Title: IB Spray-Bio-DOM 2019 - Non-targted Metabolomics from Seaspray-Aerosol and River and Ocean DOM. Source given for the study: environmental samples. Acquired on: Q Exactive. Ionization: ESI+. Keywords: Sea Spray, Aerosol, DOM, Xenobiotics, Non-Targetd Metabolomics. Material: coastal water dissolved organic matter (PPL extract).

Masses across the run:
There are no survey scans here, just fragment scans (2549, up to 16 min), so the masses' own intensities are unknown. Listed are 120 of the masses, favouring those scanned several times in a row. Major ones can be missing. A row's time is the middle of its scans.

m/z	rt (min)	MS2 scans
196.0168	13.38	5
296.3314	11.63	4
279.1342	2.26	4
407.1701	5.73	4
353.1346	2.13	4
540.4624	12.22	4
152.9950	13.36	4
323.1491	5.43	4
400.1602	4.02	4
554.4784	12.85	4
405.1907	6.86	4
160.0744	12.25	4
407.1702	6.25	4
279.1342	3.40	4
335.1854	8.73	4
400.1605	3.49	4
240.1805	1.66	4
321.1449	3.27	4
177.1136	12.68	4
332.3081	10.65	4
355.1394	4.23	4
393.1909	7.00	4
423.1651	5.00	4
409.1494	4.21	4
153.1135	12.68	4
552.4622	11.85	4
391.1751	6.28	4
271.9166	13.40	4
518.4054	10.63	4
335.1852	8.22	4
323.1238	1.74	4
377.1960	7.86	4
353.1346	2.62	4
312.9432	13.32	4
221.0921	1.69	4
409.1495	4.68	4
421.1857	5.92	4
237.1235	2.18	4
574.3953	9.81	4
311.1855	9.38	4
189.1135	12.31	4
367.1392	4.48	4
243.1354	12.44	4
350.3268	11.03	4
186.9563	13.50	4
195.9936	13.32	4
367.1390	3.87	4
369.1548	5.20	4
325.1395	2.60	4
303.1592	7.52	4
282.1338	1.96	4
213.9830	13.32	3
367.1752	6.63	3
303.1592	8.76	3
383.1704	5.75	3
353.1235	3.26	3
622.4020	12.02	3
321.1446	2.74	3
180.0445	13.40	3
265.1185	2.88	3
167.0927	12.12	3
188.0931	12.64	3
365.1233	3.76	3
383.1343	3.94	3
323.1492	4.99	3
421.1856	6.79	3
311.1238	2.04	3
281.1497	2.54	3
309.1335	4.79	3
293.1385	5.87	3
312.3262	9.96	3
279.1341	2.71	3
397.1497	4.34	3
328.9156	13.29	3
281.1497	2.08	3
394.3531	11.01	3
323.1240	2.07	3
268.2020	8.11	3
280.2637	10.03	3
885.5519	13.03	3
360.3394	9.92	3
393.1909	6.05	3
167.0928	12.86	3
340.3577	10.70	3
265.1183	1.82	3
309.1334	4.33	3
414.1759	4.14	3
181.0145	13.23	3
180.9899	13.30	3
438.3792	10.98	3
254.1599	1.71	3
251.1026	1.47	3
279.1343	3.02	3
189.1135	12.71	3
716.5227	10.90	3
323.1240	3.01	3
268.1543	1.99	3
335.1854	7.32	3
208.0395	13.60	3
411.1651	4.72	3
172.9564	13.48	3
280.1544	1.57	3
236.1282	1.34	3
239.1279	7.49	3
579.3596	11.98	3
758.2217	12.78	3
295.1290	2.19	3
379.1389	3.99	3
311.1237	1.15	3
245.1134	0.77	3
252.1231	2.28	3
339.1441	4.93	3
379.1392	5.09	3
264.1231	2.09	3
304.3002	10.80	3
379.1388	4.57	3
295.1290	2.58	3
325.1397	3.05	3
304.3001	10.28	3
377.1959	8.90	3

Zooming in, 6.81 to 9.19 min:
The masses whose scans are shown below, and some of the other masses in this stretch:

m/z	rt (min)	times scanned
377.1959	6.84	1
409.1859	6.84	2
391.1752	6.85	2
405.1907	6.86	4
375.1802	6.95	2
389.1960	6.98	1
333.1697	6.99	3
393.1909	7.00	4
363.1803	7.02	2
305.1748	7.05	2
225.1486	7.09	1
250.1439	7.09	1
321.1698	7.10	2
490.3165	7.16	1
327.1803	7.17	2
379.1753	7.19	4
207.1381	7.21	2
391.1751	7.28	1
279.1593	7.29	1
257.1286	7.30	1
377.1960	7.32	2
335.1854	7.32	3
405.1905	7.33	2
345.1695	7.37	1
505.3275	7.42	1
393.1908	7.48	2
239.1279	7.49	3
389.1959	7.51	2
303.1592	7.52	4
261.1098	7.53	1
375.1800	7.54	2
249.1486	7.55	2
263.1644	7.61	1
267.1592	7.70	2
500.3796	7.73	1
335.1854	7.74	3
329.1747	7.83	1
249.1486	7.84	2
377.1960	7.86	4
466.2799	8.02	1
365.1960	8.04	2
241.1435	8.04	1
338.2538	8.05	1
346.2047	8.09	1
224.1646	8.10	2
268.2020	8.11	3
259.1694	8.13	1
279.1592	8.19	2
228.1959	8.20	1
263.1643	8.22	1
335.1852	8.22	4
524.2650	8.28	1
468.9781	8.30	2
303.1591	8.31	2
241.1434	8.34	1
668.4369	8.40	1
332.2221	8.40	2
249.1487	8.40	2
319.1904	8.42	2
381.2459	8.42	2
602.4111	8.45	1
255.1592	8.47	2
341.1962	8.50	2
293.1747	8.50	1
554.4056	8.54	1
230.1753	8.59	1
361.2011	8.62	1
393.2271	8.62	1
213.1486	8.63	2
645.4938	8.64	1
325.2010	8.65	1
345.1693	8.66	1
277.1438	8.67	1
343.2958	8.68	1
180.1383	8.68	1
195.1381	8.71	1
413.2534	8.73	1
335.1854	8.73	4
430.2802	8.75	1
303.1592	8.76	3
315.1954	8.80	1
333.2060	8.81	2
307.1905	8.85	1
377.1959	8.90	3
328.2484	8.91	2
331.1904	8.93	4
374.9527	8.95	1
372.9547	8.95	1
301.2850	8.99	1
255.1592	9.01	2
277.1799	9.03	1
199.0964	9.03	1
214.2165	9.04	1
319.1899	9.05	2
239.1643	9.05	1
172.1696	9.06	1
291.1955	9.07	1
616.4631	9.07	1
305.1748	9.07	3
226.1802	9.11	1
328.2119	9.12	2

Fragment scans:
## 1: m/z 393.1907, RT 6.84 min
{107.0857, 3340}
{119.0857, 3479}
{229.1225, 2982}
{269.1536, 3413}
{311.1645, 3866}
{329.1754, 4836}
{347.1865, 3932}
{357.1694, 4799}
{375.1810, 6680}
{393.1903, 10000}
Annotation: C21H29O7+; most likely C21H28O7 as [M+H]+. No structure assigned. Class: Prenol lipids.
Fragment ions:
  107.0857 C8H11+
  119.0857 C9H11+
  229.1225 C15H17O2+
  269.1536 C18H21O2+
  311.1645 C20H23O3+
  329.1754 C20H25O4+ (CH2O2 + H2O lost)
  347.1865 C20H27O5+ (CH2O2 lost)
  357.1694 C21H25O5+ (2 H2O lost)
  375.1810 C21H27O6+ (H2O lost)
  393.1903 C21H29O7+ precursor

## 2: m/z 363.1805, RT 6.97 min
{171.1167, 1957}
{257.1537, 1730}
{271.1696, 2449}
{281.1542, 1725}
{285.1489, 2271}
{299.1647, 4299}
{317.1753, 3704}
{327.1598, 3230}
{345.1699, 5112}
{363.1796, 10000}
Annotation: C20H27O6+; most likely C20H26O6 as [M+H]+. No structure assigned.
Fragment ions:
  171.1167 C13H15+
  257.1537 C17H21O2+
  271.1696 C18H23O2+ (C2H4O4 lost)
  281.1542 C19H21O2+
  285.1489 C18H21O3+ (C2H6O3 lost)
  299.1647 C19H23O3+ (CH2O2 + H2O lost)
  317.1753 C19H25O4+ (CH2O2 lost)
  327.1598 C20H23O4+ (2 H2O lost)
  345.1699 C20H25O5+ (H2O lost)
  363.1796 C20H27O6+ precursor

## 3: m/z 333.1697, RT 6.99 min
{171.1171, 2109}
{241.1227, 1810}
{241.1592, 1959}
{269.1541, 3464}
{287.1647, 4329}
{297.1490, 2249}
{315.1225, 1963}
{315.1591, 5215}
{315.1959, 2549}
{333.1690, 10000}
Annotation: Composition C19H25O5+; not identified further.
Fragment ions:
  171.1171 C13H15+
  241.1227 C16H17O2+ (C3H8O3 lost)
  241.1592 C17H21O+ (C2H4O4 lost)
  269.1541 C18H21O2+ (CH2O2 + H2O lost)
  287.1647 C18H23O3+ (CH2O2 lost)
  297.1490 C19H21O3+ (2 H2O lost)
  315.1591 C19H23O4+ (H2O lost)
  333.1690 C19H25O5+ precursor

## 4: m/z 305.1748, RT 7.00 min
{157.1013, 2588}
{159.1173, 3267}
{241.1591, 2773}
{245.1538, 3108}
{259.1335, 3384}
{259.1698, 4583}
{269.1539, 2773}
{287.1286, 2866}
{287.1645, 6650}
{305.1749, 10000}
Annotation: Composition C18H25O4+; not identified further.
Fragment ions:
  157.1013 C12H13+
  159.1173 C12H15+
  241.1591 C17H21O+ (CH2O2 + H2O lost)
  245.1538 C16H21O2+ (C2H4O2 lost)
  259.1335 C16H19O3+ (C2H6O lost)
  259.1698 C17H23O2+ (CH2O2 lost)
  269.1539 C18H21O2+ (2 H2O lost)
  287.1645 C18H23O3+ (H2O lost)
  305.1749 C18H25O4+ precursor

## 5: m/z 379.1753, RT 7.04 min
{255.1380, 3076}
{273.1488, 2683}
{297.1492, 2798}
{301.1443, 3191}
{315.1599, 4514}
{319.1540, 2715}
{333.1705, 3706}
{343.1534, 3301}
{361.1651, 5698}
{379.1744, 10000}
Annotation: C20H27O7+; most likely C20H26O7 as [M+H]+. No structure assigned.
Fragment ions:
  255.1380 C17H19O2+
  273.1488 C17H21O3+
  297.1492 C19H21O3+
  301.1443 C18H21O4+ (C2H6O3 lost)
  315.1599 C19H23O4+ (CH2O2 + H2O lost)
  319.1540 C18H23O5+ (C2H4O2 lost)
  333.1705 C19H25O5+ (CH2O2 lost)
  343.1534 C20H23O5+ (2 H2O lost)
  361.1651 C20H25O6+ (H2O lost)
  379.1744 C20H27O7+ precursor

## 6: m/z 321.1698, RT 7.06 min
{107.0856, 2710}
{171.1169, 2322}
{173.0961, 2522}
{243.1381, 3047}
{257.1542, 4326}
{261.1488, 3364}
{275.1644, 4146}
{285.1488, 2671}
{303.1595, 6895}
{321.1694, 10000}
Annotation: Composition C18H25O5+; not identified further.
Fragment ions:
  107.0856 C8H11+
  171.1169 C13H15+
  173.0961 C12H13O+
  243.1381 C16H19O2+ (C2H6O3 lost)
  257.1542 C17H21O2+ (CH2O2 + H2O lost)
  261.1488 C16H21O3+ (C2H4O2 lost)
  275.1644 C17H23O3+ (CH2O2 lost)
  285.1488 C18H21O3+ (2 H2O lost)
  303.1595 C18H23O4+ (H2O lost)
  321.1694 C18H25O5+ precursor

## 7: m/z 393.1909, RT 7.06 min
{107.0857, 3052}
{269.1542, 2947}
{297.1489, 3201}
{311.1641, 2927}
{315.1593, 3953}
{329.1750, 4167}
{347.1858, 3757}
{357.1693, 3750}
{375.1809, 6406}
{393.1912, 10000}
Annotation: C21H29O7+; most likely C21H28O7 as [M+H]+. No structure assigned.
Fragment ions:
  107.0857 C8H11+
  269.1542 C18H21O2+
  297.1489 C19H21O3+
  311.1641 C20H23O3+
  315.1593 C19H23O4+ (C2H6O3 lost)
  329.1750 C20H25O4+ (CH2O2 + H2O lost)
  347.1858 C20H27O5+ (CH2O2 lost)
  357.1693 C21H25O5+ (2 H2O lost)
  375.1809 C21H27O6+ (H2O lost)
  393.1912 C21H29O7+ precursor

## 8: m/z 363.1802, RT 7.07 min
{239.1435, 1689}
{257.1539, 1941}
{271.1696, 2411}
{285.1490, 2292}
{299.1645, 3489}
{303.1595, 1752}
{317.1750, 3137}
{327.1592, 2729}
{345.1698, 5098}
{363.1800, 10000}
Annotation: C20H27O6+; most likely C20H26O6 as [M+H]+. No structure assigned.
Fragment ions:
  239.1435 C17H19O+
  257.1539 C17H21O2+
  271.1696 C18H23O2+ (C2H4O4 lost)
  285.1490 C18H21O3+ (C2H6O3 lost)
  299.1645 C19H23O3+ (CH2O2 + H2O lost)
  303.1595 C18H23O4+ (C2H4O2 lost)
  317.1750 C19H25O4+ (CH2O2 lost)
  327.1592 C20H23O4+ (2 H2O lost)
  345.1698 C20H25O5+ (H2O lost)
  363.1800 C20H27O6+ precursor

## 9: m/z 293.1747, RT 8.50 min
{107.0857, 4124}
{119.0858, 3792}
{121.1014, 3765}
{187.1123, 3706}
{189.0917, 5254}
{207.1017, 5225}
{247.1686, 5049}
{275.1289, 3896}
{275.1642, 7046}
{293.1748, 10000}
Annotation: Composition C17H25O4+; not identified further.
Fragment ions:
  107.0857 C8H11+
  119.0858 C9H11+
  121.1014 C9H13+
  187.1123 C13H15O+
  189.0917 C12H13O2+
  207.1017 C12H15O3+ (C5H10O lost)
  247.1686 C16H23O2+ (CH2O2 lost)
  275.1642 C17H23O3+ (H2O lost)
  293.1748 C17H25O4+ precursor

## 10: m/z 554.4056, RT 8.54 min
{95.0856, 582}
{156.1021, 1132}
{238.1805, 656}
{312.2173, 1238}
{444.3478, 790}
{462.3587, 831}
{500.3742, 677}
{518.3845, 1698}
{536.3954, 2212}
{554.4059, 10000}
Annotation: Composition C31H56NO7+; not identified further.
Fragment ions:
  95.0856 C7H11+
  156.1021 C8H14NO2+
  238.1805 C14H24NO2+
  312.2173 C17H30NO4+
  444.3478 C28H46NO3+
  462.3587 C28H48NO4+ (C3H8O3 lost)
  500.3742 C31H50NO4+ (3 H2O lost)
  518.3845 C31H52NO5+ (2 H2O lost)
  536.3954 C31H54NO6+ (H2O lost)
  554.4059 C31H56NO7+ precursor

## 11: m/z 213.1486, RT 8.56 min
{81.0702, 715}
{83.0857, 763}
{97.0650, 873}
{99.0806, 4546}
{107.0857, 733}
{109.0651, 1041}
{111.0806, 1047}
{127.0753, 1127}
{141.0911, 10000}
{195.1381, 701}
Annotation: Composition C12H21O3+; not identified further.
Fragment ions:
  81.0702 C6H9+
  83.0857 C6H11+
  97.0650 C6H9O+
  99.0806 C6H11O+
  107.0857 C8H11+
  109.0651 C7H9O+
  111.0806 C7H11O+
  127.0753 C7H11O2+ (C5H10O lost)
  141.0911 C8H13O2+ (C4H8O lost)
  195.1381 C12H19O2+ (H2O lost)

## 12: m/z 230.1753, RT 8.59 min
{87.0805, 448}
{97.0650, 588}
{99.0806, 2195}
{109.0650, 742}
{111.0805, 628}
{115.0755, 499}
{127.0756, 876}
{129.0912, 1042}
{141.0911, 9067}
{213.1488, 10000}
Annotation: C12H24NO3+; most likely C12H20O3 as [M+NH4]+. No structure assigned.
Fragment ions:
  87.0805 C5H11O+
  97.0650 C6H9O+
  99.0806 C6H11O+
  109.0650 C7H9O+
  111.0805 C7H11O+
  115.0755 C6H11O2+
  127.0756 C7H11O2+
  129.0912 C7H13O2+
  141.0911 C8H13O2+ (C4H11NO lost)
  213.1488 C12H21O3+ (NH3 lost)

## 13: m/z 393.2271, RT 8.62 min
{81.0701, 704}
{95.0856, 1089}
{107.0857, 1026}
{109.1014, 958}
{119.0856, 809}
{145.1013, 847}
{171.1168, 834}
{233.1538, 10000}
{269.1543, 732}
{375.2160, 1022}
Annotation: Composition C22H33O6+; not identified further.
Fragment ions:
  81.0701 C6H9+
  95.0856 C7H11+
  107.0857 C8H11+
  109.1014 C8H13+
  119.0856 C9H11+
  145.1013 C11H13+
  171.1168 C13H15+
  233.1538 C15H21O2+
  375.2160 C22H31O5+ (H2O lost)

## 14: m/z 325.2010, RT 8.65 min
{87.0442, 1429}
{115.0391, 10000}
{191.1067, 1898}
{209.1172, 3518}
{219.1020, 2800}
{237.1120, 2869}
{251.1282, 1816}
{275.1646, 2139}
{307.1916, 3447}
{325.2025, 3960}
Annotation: Composition C18H29O5+; not identified further.
Fragment ions:
  87.0442 C4H7O2+
  115.0391 C5H7O3+
  191.1067 C12H15O2+
  209.1172 C12H17O3+
  237.1120 C13H17O4+ (C5H12O lost)
  251.1282 C14H19O4+ (C4H10O lost)
  275.1646 C17H23O3+
  307.1916 C18H27O4+ (H2O lost)
  325.2025 C18H29O5+ precursor

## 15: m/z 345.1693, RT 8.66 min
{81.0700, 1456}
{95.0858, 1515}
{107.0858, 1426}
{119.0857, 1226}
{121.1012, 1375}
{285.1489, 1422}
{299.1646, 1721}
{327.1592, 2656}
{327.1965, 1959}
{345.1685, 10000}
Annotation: Composition C20H25O5+; not identified further.
Fragment ions:
  81.0700 C6H9+
  95.0858 C7H11+
  107.0858 C8H11+
  119.0857 C9H11+
  121.1012 C9H13+
  285.1489 C18H21O3+ (C2H4O2 lost)
  299.1646 C19H23O3+ (CH2O2 lost)
  327.1592 C20H23O4+ (H2O lost)
  345.1685 C20H25O5+ precursor

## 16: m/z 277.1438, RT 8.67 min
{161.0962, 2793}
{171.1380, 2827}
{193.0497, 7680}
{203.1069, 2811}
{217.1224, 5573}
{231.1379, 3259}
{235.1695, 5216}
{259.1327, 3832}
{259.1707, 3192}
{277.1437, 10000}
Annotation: Composition C16H21O4+; not identified further.
Fragment ions:
  161.0962 C11H13O+
  193.0497 C10H9O4+ (C6H12 lost)
  203.1069 C13H15O2+ (C3H6O2 lost)
  217.1224 C14H17O2+ (C2H4O2 lost)
  231.1379 C15H19O2+ (CH2O2 lost)
  259.1327 C16H19O3+ (H2O lost)
  277.1437 C16H21O4+ precursor

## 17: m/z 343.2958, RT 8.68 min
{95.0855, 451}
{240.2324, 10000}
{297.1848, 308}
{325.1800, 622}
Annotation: Composition C19H39N2O3+; not identified further. Class: Carboxylic acids and derivatives.
Fragment ions:
  95.0855 C7H11+
  240.2324 C15H30NO+

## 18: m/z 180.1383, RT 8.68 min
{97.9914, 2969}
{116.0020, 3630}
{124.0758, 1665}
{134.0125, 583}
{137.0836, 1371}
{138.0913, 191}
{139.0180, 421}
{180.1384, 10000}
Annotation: Composition C11H18NO+; not identified further.

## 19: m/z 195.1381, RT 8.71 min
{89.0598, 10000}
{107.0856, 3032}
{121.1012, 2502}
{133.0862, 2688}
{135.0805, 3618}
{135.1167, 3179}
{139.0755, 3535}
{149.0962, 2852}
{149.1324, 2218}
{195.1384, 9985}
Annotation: Composition C12H19O2+; not identified further.
Fragment ions:
  107.0856 C8H11+ (C4H8O2 lost)
  121.1012 C9H13+ (C3H6O2 lost)
  135.0805 C9H11O+ (C3H8O lost)
  135.1167 C10H15+ (C2H4O2 lost)
  139.0755 C8H11O2+ (C4H8 lost)
  149.0962 C10H13O+ (C2H6O lost)
  149.1324 C11H17+ (CH2O2 lost)
  195.1384 C12H19O2+ precursor

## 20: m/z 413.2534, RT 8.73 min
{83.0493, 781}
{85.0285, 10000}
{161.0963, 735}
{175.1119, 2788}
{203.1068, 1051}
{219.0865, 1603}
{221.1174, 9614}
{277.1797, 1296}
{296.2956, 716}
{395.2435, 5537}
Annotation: Ion formula probably C22H37O7+.
Fragment ions:
  83.0493 C5H7O+
  85.0285 C4H5O2+
  161.0963 C11H13O+
  175.1119 C12H15O+
  203.1068 C13H15O2+
  219.0865 C9H15O6+
  221.1174 C13H17O3+
  277.1797 C17H25O3+
  395.2435 C22H35O6+ (H2O lost)

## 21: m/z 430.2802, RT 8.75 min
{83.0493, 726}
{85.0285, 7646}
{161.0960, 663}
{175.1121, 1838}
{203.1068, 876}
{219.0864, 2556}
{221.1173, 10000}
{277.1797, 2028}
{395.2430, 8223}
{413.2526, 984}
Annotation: Composition C22H40NO7+; not identified further.
Fragment ions:
  83.0493 C5H7O+
  85.0285 C4H5O2+
  161.0960 C11H13O+
  175.1121 C12H15O+
  203.1068 C13H15O2+
  219.0864 C9H15O6+
  221.1173 C13H17O3+
  395.2430 C22H35O6+ (H2O + NH3 lost)
  413.2526 C22H37O7+ (NH3 lost)

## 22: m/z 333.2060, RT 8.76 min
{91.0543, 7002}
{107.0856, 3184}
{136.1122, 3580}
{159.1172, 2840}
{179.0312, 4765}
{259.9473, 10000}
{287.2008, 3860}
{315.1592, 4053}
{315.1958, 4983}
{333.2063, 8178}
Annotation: C20H29O4+; most likely C20H28O4 as [M+H]+. No structure assigned.
Ranked candidates for C20H28O4 [M+H]+:
  C=C1CCC2C(C)(CO)C(O)CCC2(C)C1C=CC1=CCOC1=O: 18%
  14-deoxy-11,12-dihydroandrographolide, C=C1CCC2C(C)(CO)C(O)CCC2(C)C1C=CC1=CC(=O)OC1: 3%
  not listed: 79%
Fragment ions:
  91.0543 C7H7+
  107.0856 C8H11+
  159.1172 C12H15+
  287.2008 C19H27O2+ (CH2O2 lost)
  315.1958 C20H27O3+ (H2O lost)
  333.2063 C20H29O4+ precursor

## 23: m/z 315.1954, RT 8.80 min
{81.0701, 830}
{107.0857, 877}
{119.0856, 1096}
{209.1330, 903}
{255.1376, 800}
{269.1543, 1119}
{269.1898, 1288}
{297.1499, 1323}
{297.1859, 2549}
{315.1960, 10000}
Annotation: Comes out with scan 22, and the two masses fit one molecule, C20H28O4, as [M+H]+ there and [M+H-H2O]+ here. So this ion is probably C20H27O3+.
Fragment ions:
  81.0701 C6H9+
  107.0857 C8H11+
  119.0856 C9H11+
  209.1330 C16H17+
  255.1376 C17H19O2+ (C3H8O lost)
  269.1543 C18H21O2+ (C2H6O lost)
  269.1898 C19H25O+ (CH2O2 lost)
  297.1859 C20H25O2+ (H2O lost)
  315.1960 C20H27O3+ precursor

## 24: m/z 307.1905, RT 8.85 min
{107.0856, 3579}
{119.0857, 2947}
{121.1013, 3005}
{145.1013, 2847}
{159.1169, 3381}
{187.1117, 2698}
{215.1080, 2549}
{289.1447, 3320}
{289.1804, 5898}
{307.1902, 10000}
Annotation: Composition C18H27O4+; not identified further.
Fragment ions:
  107.0856 C8H11+
  119.0857 C9H11+
  121.1013 C9H13+
  145.1013 C11H13+
  159.1169 C12H15+
  187.1117 C13H15O+
  289.1804 C18H25O3+ (H2O lost)
  307.1902 C18H27O4+ precursor

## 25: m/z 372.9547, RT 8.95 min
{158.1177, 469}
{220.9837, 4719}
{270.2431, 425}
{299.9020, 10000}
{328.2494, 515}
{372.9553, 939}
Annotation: C13H15Br2N2O+; most likely C13H14Br2N2O as [M+H]+. No structure assigned. Class: Indoles and derivatives.
Fragment ions:
  220.9837 C10H8BrN+•
  299.9020 C10H8Br2N+ (C3H7NO lost)
  372.9553 C13H15Br2N2O+ precursor

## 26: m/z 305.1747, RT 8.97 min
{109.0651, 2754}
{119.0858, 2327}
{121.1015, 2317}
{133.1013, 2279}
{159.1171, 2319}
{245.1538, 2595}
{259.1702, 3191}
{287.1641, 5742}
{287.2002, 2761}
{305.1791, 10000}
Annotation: Losses from the precursor: H2O to 287.1641, CH2O2 to 259.1702, C2H4O2 to 245.1538, C6H10O4 to 159.1171. Low-mass fragments fit 159.1171 C12H15+, 133.1013 C10H13+, 121.1015 C9H13+, 119.0858 C9H11+, 109.0651 C7H9O+.

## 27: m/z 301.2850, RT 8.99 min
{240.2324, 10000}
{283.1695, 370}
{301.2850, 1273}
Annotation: C17H37N2O2+; most likely C17H36N2O2 as [M+H]+. No structure assigned.
Ranked candidates for C17H36N2O2 [M+H]+:
  lauramidopropyl dimethylamine oxide, CCCCCCCCCCCC(=O)NCCC[N+](C)(C)[O-]: 49%
  not listed: 51%
Fragment ions:
  240.2324 C15H30NO+ (C2H7NO lost)
  301.2850 C17H37N2O2+ precursor

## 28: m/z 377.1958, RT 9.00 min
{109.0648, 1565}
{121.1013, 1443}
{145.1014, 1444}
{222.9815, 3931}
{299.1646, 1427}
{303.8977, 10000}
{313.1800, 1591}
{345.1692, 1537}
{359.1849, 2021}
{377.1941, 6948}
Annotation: C21H29O6+; most likely C21H28O6 as [M+H]+. No structure assigned. Class: Prenol lipids.
Fragment ions:
  109.0648 C7H9O+
  121.1013 C9H13+
  145.1014 C11H13+
  299.1646 C19H23O3+ (C2H6O3 lost)
  313.1800 C20H25O3+ (CH2O2 + H2O lost)
  345.1692 C20H25O5+ (CH4O lost)
  359.1849 C21H27O5+ (H2O lost)
  377.1941 C21H29O6+ precursor

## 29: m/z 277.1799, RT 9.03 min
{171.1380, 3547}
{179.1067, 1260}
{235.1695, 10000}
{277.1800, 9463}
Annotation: Composition C17H25O3+; not identified further.
Fragment ions:
  171.1380 C10H19O2+
  179.1067 C11H15O2+ (C6H10O lost)
  235.1695 C15H23O2+ (C2H2O lost)
  277.1800 C17H25O3+ precursor

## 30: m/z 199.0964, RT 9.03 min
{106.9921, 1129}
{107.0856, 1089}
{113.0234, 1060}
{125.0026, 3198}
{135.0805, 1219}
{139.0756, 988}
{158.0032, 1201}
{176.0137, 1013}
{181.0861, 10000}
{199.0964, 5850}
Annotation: C10H15O4+; most likely C10H14O4 as [M+H]+. No structure assigned.
Fragment ions:
  107.0856 C8H11+ (C2H4O4 lost)
  113.0234 C5H5O3+ (C5H10O lost)
  135.0805 C9H11O+ (CH2O2 + H2O lost)
  139.0756 C8H11O2+ (C2H4O2 lost)
  181.0861 C10H13O3+ (H2O lost)
  199.0964 C10H15O4+ precursor

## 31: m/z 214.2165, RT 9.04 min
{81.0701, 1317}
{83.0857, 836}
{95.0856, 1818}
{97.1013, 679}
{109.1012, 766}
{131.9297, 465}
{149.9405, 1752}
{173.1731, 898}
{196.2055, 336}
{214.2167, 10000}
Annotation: C13H28NO+; most likely C13H27NO as [M+H]+. No structure assigned.
Ranked candidates for C13H27NO [M+H]+:
  2-aminotridec-4-en-1-ol, CCCCCCCCC=CCC(N)CO: 22%
  13-aminotridecan-2-one, CC(=O)CCCCCCCCCCCN: 13%
  11-(oxiran-2-yl)undecan-1-amine, NCCCCCCCCCCCC1CO1: 8%
  not listed: 57%
Fragment ions:
  81.0701 C6H9+
  83.0857 C6H11+
  95.0856 C7H11+
  97.1013 C7H13+
  109.1012 C8H13+
  196.2055 C13H26N+ (H2O lost)
  214.2167 C13H28NO+ precursor

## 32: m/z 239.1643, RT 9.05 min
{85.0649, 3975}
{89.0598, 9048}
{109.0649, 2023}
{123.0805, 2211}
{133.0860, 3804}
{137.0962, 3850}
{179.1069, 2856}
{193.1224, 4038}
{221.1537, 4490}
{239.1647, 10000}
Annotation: Composition C14H23O3+; not identified further.
Fragment ions:
  85.0649 C5H9O+
  109.0649 C7H9O+
  123.0805 C8H11O+
  137.0962 C9H13O+
  179.1069 C11H15O2+ (C3H8O lost)
  193.1224 C12H17O2+ (C2H6O lost)
  221.1537 C14H21O2+ (H2O lost)
  239.1647 C14H23O3+ precursor

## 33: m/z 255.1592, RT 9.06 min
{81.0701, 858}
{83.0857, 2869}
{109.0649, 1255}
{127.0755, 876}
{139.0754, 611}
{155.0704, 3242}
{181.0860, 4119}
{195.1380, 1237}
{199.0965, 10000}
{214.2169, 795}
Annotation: Composition C14H23O4+; not identified further.
Fragment ions:
  81.0701 C6H9+
  83.0857 C6H11+
  109.0649 C7H9O+
  127.0755 C7H11O2+
  139.0754 C8H11O2+
  155.0704 C8H11O3+
  181.0860 C10H13O3+ (C4H10O lost)
  195.1380 C12H19O2+ (C2H4O2 lost)
  199.0965 C10H15O4+ (C4H8 lost)

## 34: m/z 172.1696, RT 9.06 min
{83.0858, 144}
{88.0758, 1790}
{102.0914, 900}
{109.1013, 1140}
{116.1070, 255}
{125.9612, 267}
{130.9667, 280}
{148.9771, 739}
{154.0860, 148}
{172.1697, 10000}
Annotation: C10H22NO+; most likely C10H21NO as [M+H]+. No structure assigned.
Ranked candidates for C10H21NO [M+H]+:
  Decanamide, CCCCCCCCCC(N)=O: 19%
  not listed: 81%
Fragment ions:
  83.0858 C6H11+ (C4H11NO lost)
  88.0758 C4H10NO+ (C6H12 lost)
  102.0914 C5H12NO+ (C5H10 lost)
  109.1013 C8H13+
  116.1070 C6H14NO+ (C4H8 lost)
  172.1697 C10H22NO+ precursor

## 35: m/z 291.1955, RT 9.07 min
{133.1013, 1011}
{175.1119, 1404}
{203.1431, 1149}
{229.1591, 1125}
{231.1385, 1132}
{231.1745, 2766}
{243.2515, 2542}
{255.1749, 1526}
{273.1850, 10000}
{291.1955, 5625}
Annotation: C18H27O3+; most likely C18H26O3 as [M+H]+. No structure assigned.
Fragment ions:
  133.1013 C10H13+
  175.1119 C12H15O+
  203.1431 C14H19O+ (C4H8O2 lost)
  229.1591 C16H21O+ (C2H6O2 lost)
  231.1385 C15H19O2+ (C3H8O lost)
  231.1745 C16H23O+ (C2H4O2 lost)
  255.1749 C18H23O+ (2 H2O lost)
  273.1850 C18H25O2+ (H2O lost)
  291.1955 C18H27O3+ precursor

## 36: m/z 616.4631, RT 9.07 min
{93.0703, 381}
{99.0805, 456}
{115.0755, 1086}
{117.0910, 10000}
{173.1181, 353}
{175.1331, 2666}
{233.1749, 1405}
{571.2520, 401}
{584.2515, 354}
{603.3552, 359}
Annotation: [M+NH4]+ of C30H62O11: PPG (10), CC(O)COC(C)COC(C)COC(C)COC(C)COC(C)COC(C)COC(C)COC(C)COC(C)CO, or an isomer much like it. Class: Organooxygen compounds.
Ranked candidates for C30H62O11 [M+NH4]+:
  PPG (10), CC(O)COC(C)COC(C)COC(C)COC(C)COC(C)COC(C)COC(C)COC(C)COC(C)CO: 47%
  CC(O)COC(C)COC(C)COC(C)COC(C)COCC(C)OCC(C)OCC(C)OCC(C)OCC(C)O: 10%
  not listed: 43%
Fragment ions:
  99.0805 C6H11O+
  115.0755 C6H11O2+
  117.0910 C6H13O2+
  175.1331 C9H19O3+
  233.1749 C12H25O4+

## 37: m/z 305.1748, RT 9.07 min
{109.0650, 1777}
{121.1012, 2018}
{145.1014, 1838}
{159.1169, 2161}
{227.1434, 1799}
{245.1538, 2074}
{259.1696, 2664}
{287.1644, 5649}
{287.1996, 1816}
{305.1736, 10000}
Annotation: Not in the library, but it fragments like parthenolide (C=C1C(=O)OC2C1CCC(C)=CCCC1(C)OC21) offset by +56.0262 = +C3H4O. That gives C18H24O4 ([M+H]+). Treat the relationship as a lead only.
Fragment ions:
  109.0650 C7H9O+
  121.1012 C9H13+
  145.1014 C11H13+
  159.1169 C12H15+
  227.1434 C16H19O+ (C2H6O3 lost)
  245.1538 C16H21O2+ (C2H4O2 lost)
  259.1696 C17H23O2+ (CH2O2 lost)
  287.1644 C18H23O3+ (H2O lost)
  305.1736 C18H25O4+ precursor

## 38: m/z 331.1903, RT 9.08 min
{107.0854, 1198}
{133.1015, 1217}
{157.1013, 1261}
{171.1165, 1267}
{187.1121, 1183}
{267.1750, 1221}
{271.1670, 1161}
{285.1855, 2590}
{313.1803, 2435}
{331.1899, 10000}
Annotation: Composition C20H27O4+; not identified further.
Fragment ions:
  107.0854 C8H11+
  133.1015 C10H13+
  157.1013 C12H13+
  171.1165 C13H15+
  187.1121 C13H15O+
  267.1750 C19H23O+ (CH2O2 + H2O lost)
  285.1855 C19H25O2+ (CH2O2 lost)
  313.1803 C20H25O3+ (H2O lost)
  331.1899 C20H27O4+ precursor

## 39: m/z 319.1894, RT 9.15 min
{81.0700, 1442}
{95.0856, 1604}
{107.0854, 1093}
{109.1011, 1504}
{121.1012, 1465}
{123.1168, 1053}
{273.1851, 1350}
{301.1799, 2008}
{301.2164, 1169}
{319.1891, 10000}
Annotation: Composition C19H27O4+; not identified further.
Fragment ions:
  81.0700 C6H9+
  95.0856 C7H11+
  107.0854 C8H11+
  109.1011 C8H13+
  121.1012 C9H13+
  123.1168 C9H15+
  273.1851 C18H25O2+ (CH2O2 lost)
  301.1799 C19H25O3+ (H2O lost)
  319.1891 C19H27O4+ precursor

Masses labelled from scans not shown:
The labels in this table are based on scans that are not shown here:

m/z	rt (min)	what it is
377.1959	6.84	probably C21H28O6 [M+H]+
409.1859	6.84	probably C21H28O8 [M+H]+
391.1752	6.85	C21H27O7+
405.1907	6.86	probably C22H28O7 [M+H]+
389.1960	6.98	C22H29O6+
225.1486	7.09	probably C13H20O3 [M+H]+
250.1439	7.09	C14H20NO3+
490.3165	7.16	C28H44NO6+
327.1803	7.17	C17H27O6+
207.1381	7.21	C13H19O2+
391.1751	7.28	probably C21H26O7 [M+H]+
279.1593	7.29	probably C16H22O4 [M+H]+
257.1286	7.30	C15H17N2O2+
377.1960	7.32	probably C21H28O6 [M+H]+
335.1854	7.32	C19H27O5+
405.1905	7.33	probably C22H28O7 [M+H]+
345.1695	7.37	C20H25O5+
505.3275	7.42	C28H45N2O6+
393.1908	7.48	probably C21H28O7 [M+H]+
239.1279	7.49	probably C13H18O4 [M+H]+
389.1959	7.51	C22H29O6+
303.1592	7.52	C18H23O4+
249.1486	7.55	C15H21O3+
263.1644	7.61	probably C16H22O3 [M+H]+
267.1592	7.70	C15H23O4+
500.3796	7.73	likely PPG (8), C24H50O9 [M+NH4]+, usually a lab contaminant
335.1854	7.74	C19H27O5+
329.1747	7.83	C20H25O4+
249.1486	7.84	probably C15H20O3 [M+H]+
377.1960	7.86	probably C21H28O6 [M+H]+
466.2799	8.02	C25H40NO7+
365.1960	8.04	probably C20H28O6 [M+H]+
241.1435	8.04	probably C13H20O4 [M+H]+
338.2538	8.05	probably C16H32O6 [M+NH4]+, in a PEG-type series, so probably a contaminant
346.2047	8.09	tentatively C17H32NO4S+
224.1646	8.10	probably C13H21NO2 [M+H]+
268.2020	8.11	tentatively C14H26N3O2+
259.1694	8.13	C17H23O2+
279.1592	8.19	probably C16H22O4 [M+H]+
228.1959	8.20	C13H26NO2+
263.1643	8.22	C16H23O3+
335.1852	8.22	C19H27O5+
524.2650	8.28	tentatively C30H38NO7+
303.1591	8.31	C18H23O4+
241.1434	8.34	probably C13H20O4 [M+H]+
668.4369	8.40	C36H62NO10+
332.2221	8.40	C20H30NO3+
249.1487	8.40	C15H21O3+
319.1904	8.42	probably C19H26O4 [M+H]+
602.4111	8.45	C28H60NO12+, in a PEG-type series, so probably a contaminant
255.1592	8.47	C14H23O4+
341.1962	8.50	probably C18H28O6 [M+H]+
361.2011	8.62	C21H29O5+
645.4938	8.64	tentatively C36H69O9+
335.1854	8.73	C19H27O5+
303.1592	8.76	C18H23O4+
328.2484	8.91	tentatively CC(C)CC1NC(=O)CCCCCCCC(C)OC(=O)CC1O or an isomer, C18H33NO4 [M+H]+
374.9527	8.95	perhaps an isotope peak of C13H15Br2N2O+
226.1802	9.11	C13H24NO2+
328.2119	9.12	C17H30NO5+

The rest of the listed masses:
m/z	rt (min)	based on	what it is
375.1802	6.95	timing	probably [M+H-H2O]+ of the molecule that gives 393.1909 (C21H28O7)
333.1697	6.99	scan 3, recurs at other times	C19H25O5+ (perhaps background, or a peak's tail)
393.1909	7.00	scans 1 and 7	probably C21H28O7 [M+H]+
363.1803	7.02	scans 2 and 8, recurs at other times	probably C20H26O6 [M+H]+ (perhaps background, or a peak's tail)
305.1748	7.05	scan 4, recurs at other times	C18H25O4+ (perhaps background, or a peak's tail)
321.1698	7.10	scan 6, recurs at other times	C18H25O5+ (perhaps background, or a peak's tail)
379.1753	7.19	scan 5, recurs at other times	probably C20H26O7 [M+H]+ (perhaps background, or a peak's tail)
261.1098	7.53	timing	probably [M+Na]+ of the molecule that gives 239.1279 (C13H18O4)
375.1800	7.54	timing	probably [M+H-H2O]+ of the molecule that gives 393.1908 (C21H28O7)
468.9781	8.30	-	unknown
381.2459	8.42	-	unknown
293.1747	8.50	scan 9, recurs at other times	C17H25O4+ (perhaps background, or a peak's tail)
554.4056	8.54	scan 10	C31H56NO7+
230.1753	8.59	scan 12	probably C12H20O3 [M+NH4]+
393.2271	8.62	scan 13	C22H33O6+
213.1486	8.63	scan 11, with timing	probably [M+H]+ of the molecule that gives 230.1753 (C12H20O3)
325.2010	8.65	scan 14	C18H29O5+
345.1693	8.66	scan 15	C20H25O5+
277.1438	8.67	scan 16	C16H21O4+
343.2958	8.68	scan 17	C19H39N2O3+
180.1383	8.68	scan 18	probably C11H18NO+
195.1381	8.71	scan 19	C12H19O2+
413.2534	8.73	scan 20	tentatively C22H37O7+
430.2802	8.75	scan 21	C22H40NO7+
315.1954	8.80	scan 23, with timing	probably [M+H-H2O]+ of the molecule that gives 333.2060 (C20H28O4)
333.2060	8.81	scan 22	probably C20H28O4 [M+H]+
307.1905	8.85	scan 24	C18H27O4+
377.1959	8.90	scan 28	probably C21H28O6 [M+H]+
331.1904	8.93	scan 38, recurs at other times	C20H27O4+ (perhaps background, or a peak's tail)
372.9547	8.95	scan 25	probably C13H14Br2N2O [M+H]+
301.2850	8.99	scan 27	probably C17H36N2O2 [M+H]+
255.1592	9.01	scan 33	C14H23O4+
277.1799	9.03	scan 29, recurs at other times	C17H25O3+ (perhaps background, or a peak's tail)
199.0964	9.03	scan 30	probably C10H14O4 [M+H]+
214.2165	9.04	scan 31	probably C13H27NO [M+H]+
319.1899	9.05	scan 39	C19H27O4+
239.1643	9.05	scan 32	C14H23O3+
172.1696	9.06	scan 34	probably C10H21NO [M+H]+
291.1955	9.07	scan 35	probably C18H26O3 [M+H]+
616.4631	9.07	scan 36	PPG (10) or an isomer, C30H62O11 [M+NH4]+, usually a lab contaminant
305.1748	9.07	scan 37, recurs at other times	probably C18H24O4 [M+H]+ (perhaps background, or a peak's tail)

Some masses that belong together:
- At 7.00 min, 2 masses probably come from one molecule, C21H28O7: 393.1909 [M+H]+ and 375.1802 [M+H-H2O]+.
- At 7.48 min, 2 masses probably come from one molecule, C21H28O7: 393.1908 [M+H]+ and 375.1800 [M+H-H2O]+.
- At 7.49 min, 2 masses probably come from one molecule, C13H18O4: 239.1279 [M+H]+ and 261.1098 [M+Na]+.
- At 8.59 min, 2 masses probably come from one molecule, C12H20O3: 230.1753 [M+NH4]+ and 213.1486 [M+H]+.
- At 8.81 min, 2 masses probably come from one molecule, C20H28O4: 333.2060 [M+H]+ and 315.1954 [M+H-H2O]+.